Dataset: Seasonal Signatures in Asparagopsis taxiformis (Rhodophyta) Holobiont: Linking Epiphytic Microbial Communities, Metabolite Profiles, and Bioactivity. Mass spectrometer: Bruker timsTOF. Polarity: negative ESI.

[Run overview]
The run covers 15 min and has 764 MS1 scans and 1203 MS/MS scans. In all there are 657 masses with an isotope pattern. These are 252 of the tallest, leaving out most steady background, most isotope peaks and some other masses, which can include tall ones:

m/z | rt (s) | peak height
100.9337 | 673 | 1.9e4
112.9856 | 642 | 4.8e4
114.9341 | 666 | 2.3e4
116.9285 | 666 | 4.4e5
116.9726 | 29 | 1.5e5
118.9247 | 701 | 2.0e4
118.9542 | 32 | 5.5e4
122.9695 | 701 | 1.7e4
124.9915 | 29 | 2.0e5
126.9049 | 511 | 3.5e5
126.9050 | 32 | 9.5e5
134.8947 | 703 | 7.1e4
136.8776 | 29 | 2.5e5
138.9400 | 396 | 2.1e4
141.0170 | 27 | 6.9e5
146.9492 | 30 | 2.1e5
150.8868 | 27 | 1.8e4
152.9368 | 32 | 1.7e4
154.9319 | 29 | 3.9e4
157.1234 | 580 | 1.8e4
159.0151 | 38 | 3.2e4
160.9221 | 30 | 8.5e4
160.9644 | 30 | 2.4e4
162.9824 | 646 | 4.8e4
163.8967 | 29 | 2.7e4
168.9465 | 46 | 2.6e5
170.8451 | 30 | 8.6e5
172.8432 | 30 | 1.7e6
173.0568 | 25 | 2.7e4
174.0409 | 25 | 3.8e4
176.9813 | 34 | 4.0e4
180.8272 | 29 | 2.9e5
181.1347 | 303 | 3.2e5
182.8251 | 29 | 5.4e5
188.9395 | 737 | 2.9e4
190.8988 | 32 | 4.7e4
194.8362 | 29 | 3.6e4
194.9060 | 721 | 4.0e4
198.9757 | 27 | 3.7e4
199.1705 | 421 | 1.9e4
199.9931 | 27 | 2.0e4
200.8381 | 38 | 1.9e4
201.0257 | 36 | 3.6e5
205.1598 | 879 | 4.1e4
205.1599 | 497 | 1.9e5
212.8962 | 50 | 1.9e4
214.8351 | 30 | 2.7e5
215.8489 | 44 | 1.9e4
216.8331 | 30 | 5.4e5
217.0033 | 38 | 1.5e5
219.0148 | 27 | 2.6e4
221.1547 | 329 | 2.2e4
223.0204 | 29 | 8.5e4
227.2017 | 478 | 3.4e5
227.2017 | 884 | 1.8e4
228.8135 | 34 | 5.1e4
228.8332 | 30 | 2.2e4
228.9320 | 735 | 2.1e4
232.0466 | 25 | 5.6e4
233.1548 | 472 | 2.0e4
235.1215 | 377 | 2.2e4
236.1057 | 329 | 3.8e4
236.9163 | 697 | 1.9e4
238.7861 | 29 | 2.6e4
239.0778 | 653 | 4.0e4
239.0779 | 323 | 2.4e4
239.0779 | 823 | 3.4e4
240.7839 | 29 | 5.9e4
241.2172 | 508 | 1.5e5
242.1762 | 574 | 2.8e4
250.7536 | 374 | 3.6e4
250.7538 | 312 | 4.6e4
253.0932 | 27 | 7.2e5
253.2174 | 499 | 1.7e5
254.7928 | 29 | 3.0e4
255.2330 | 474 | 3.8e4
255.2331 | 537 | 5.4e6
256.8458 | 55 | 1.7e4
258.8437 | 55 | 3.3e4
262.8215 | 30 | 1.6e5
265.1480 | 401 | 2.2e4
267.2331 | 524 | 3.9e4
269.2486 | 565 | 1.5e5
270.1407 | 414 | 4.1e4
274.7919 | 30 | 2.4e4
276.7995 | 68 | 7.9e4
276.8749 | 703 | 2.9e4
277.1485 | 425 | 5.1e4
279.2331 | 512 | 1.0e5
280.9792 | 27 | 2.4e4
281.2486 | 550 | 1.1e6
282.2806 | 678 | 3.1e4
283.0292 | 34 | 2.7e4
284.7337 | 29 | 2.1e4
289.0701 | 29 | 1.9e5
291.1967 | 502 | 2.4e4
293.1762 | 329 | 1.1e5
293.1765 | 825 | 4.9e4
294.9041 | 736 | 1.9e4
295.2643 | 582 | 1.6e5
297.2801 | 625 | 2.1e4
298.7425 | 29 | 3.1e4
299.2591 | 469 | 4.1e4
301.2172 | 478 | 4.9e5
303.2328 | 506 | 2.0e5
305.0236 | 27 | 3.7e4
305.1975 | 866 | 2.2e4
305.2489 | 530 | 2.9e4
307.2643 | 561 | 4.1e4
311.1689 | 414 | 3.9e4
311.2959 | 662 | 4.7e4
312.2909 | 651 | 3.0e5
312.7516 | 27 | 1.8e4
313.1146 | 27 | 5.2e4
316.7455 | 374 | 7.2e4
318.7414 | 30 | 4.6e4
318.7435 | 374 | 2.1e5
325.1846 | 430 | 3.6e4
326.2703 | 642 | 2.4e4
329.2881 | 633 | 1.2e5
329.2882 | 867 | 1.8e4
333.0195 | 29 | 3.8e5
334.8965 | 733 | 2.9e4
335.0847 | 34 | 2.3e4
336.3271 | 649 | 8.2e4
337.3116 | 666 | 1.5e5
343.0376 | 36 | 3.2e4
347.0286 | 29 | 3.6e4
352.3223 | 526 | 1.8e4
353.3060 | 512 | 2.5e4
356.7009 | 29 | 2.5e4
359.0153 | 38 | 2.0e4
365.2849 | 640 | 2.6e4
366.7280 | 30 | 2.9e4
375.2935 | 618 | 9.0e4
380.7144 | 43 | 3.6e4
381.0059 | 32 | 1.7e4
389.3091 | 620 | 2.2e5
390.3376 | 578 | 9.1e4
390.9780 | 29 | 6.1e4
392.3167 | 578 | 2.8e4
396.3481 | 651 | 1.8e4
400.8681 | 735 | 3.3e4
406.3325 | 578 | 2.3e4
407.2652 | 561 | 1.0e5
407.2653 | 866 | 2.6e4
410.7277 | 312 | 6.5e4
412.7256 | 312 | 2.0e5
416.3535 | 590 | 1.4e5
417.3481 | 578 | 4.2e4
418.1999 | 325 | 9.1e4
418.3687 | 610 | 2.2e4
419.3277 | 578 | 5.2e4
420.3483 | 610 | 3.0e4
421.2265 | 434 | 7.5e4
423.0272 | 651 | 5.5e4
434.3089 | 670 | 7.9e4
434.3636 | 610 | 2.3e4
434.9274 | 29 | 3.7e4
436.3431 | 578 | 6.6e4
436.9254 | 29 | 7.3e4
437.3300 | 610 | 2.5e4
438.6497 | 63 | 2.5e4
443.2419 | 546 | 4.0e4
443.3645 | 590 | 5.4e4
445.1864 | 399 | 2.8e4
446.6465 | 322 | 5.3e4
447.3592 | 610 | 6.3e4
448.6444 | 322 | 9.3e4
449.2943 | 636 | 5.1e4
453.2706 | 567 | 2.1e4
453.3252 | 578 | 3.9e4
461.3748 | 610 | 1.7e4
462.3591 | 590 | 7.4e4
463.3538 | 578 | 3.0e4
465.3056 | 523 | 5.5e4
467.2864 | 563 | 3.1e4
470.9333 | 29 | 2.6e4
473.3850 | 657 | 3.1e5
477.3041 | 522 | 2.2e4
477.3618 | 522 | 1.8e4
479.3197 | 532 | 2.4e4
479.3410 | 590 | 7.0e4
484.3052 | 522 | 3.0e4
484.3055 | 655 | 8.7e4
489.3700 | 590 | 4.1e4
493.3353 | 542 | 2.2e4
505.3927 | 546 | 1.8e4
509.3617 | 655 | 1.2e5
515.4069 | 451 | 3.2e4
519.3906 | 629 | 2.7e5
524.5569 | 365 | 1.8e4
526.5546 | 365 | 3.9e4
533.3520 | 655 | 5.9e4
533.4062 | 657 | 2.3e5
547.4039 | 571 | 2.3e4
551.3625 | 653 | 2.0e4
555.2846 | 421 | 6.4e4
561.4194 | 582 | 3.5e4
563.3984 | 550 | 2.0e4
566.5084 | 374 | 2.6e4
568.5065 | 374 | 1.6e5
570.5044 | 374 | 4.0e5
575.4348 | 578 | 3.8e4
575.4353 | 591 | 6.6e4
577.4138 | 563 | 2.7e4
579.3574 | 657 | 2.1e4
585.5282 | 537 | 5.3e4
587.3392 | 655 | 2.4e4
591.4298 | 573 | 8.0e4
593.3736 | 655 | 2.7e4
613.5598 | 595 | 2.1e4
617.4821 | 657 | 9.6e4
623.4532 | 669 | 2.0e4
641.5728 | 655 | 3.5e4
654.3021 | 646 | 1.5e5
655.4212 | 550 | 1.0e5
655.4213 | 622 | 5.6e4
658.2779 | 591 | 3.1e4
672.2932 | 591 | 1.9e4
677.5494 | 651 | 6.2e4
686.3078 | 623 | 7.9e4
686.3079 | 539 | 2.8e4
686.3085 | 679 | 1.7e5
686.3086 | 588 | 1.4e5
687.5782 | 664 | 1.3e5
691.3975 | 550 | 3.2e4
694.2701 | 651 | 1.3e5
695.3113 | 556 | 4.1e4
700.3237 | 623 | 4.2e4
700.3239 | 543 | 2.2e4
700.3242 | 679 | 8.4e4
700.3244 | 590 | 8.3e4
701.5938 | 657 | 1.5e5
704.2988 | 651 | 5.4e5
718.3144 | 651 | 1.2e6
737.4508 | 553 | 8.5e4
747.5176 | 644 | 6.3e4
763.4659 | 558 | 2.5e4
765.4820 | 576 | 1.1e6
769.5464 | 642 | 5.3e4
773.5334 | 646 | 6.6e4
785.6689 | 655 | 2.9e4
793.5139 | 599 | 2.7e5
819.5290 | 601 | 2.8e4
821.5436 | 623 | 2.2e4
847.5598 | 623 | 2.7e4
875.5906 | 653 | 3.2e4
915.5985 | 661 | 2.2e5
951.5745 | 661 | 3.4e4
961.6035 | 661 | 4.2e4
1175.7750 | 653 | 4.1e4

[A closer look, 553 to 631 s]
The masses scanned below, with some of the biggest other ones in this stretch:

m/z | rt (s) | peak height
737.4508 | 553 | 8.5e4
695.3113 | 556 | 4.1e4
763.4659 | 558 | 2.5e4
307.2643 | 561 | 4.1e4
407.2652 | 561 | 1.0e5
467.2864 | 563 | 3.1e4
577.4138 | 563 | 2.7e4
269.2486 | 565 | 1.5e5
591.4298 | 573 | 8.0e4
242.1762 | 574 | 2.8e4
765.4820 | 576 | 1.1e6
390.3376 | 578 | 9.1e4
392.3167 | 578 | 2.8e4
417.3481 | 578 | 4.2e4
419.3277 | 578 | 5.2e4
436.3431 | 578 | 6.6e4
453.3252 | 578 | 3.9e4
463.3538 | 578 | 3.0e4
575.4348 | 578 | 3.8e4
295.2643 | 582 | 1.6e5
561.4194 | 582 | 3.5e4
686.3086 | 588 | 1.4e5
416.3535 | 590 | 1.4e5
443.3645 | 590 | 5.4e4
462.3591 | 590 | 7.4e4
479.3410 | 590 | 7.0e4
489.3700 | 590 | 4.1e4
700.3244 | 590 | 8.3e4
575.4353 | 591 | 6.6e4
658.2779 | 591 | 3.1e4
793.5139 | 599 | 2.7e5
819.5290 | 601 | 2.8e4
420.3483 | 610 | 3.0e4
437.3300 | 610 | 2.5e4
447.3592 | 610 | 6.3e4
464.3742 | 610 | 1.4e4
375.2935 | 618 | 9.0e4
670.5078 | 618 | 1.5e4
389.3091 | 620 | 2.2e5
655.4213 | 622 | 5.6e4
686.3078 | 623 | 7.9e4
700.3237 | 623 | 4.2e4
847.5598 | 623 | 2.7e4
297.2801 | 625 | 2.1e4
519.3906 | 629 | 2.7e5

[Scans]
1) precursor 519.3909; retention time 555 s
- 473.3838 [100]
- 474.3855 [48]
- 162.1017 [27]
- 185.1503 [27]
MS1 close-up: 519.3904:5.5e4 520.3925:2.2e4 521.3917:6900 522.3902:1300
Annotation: Tentative composition C28H55O8-. Some main peaks are unassigned, so the spectrum may be mixed.

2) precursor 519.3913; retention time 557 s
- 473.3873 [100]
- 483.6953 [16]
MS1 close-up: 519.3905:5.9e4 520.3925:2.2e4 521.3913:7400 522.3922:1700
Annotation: The ion is C28H55O8-. A better scan would help confirm this.

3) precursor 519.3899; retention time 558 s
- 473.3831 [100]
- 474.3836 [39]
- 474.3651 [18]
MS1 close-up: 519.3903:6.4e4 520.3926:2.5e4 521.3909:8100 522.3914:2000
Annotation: The ion is C28H55O8-. A better scan would help confirm this.
Fragment ions: 473.3831: C27H53O6- (loss of CH2O2)

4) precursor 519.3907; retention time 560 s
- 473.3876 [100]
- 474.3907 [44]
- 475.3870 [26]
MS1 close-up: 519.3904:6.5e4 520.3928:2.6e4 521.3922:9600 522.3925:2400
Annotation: Tentative composition C28H55O8-. A better scan would help confirm this.

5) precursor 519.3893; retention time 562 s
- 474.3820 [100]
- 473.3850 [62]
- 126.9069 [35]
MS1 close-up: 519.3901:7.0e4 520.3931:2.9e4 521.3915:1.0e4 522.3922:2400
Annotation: Tentative composition C28H55O8-. Some main peaks are unassigned, so the spectrum may be mixed.

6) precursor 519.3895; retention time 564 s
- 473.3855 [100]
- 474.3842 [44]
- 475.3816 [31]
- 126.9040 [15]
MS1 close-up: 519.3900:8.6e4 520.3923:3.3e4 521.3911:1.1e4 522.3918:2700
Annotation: The ion is C28H55O8-. A better scan would help confirm this.
Fragment ions: 473.3855: C27H53O6- (loss of CH2O2)

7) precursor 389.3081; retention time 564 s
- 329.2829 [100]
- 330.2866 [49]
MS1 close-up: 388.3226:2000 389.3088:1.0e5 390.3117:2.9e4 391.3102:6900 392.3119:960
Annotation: The ion is C25H41O3-. A better scan would help confirm this.

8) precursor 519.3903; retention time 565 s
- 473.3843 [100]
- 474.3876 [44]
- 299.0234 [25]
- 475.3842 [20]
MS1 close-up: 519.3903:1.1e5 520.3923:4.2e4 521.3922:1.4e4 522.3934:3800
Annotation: The ion is C28H55O8-. A better scan would help confirm this.
Fragment ions: 473.3843: C27H53O6- (loss of CH2O2)

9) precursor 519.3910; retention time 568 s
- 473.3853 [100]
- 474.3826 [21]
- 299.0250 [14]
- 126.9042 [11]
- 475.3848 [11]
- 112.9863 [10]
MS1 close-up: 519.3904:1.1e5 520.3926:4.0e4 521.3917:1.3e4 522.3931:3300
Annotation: Tentative composition C28H55O8-.
Fragment ions: 473.3853: C27H53O6- (loss of CH2O2)

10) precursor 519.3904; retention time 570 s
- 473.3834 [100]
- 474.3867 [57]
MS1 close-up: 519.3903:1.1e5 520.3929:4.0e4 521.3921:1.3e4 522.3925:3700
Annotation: Tentative composition C28H55O8-.
Fragment ions: 473.3834: C27H53O6- (loss of CH2O2)

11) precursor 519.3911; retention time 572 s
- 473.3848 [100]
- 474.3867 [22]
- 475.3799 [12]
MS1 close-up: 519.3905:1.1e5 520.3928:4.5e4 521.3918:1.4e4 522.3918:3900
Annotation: Tentative composition C28H55O8-.
Fragment ions: 473.3848: C27H53O6- (loss of CH2O2)

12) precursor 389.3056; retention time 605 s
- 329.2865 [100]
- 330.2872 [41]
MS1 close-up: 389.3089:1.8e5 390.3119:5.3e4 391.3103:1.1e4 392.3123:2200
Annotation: The ion is C25H41O3-.
Ranked candidates for C23H38O [M+CH3COO]-: 3-heptadec-7-enylphenol, CCCCCCCCCC=CCCCCCCc1cccc(O)c1 (0.18); none of these (0.82)
Fragment ions: 329.2865: C23H37O- (loss of C2H4O2)

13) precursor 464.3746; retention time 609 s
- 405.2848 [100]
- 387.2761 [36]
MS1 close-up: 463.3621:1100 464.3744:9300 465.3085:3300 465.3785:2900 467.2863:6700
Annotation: Tentative composition C28H50NO4-. This ion alone may not settle the call.

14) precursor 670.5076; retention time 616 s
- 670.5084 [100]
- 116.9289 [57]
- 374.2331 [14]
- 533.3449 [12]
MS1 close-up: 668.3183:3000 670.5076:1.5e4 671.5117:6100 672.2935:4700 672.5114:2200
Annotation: Tentative composition C38H72NO6S-. A better scan would help confirm this.

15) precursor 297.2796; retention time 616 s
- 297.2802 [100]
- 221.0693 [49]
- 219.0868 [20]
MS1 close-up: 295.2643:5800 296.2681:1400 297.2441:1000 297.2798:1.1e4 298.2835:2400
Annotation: Tentative composition C19H37O2-.

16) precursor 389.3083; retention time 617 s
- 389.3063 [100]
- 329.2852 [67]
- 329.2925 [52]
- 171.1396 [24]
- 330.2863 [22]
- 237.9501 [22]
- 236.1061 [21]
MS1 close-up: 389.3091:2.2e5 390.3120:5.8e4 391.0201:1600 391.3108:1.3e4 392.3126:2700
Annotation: Tentative composition C25H41O3-.

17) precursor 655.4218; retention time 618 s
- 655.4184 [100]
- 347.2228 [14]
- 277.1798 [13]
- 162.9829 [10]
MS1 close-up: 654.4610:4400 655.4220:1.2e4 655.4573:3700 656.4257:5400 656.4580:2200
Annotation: Tentatively CC(C)(C)c1cc(CCC(=O)OCC(CO)(CO)COC(=O)CCc2cc(C(C)(C)C)c(O)c(C(C)(C)C)c2)cc(C(C)(C)C)c1O (C39H60O8, [M-H]-).

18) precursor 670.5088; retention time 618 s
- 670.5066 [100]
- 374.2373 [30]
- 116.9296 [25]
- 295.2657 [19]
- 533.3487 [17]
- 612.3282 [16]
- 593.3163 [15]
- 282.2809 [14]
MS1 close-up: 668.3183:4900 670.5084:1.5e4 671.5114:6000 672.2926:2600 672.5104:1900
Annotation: Tentative composition C38H72NO6S-. A better scan would help confirm this.

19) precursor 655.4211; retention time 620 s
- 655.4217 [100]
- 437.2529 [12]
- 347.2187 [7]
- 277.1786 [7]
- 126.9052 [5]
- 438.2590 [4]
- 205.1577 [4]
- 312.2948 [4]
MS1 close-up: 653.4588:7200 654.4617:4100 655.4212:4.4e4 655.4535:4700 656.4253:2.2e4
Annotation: Tentative composition C39H59O8-. A better scan would help confirm this.

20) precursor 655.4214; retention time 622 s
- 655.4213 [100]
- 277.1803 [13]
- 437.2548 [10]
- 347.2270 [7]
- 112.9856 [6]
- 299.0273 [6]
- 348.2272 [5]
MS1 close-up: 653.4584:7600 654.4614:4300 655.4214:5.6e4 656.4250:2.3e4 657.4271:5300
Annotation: The ion is C39H59O8-. A better scan would help confirm this.

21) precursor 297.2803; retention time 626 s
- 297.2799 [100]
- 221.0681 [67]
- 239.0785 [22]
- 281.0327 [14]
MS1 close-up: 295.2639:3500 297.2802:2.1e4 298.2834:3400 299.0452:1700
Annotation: The ion is C19H37O2-. Some main peaks are unassigned, so the spectrum may be mixed.

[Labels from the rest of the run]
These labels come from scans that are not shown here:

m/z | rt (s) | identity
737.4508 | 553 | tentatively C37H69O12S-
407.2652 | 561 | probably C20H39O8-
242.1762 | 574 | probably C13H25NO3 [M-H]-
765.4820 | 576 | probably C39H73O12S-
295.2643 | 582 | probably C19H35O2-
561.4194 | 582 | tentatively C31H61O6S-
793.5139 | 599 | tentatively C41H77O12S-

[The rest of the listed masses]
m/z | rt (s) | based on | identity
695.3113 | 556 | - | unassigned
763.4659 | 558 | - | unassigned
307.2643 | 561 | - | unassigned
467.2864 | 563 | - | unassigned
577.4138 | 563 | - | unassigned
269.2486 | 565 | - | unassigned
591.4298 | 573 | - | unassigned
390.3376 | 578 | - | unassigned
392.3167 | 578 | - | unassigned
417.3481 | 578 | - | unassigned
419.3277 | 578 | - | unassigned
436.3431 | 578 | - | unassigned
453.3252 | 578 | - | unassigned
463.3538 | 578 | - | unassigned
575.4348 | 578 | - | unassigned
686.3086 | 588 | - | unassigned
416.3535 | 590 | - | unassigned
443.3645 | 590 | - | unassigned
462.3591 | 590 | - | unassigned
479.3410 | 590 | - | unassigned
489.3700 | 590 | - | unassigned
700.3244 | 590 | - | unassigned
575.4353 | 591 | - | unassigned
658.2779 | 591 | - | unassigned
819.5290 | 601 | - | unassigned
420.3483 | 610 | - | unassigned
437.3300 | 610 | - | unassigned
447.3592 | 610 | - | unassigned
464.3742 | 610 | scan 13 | tentatively C28H50NO4-
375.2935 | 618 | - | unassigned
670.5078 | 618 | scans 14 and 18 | tentatively C38H72NO6S-
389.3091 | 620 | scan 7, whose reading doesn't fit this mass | unassigned
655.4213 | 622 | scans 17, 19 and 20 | tentatively CC(C)(C)c1cc(CCC(=O)OCC(CO)(CO)COC(=O)CCc2cc(C(C)(C)C)c(O)c(C(C)(C)C)c2)cc(C(C)(C)C)c1O, C39H60O8 [M-H]-, usually a lab contaminant
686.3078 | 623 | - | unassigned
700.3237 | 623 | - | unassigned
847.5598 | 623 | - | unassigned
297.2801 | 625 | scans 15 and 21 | tentatively C19H37O2-
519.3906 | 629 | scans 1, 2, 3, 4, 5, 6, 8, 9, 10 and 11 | tentatively C28H55O8- (the spectrum may be mixed)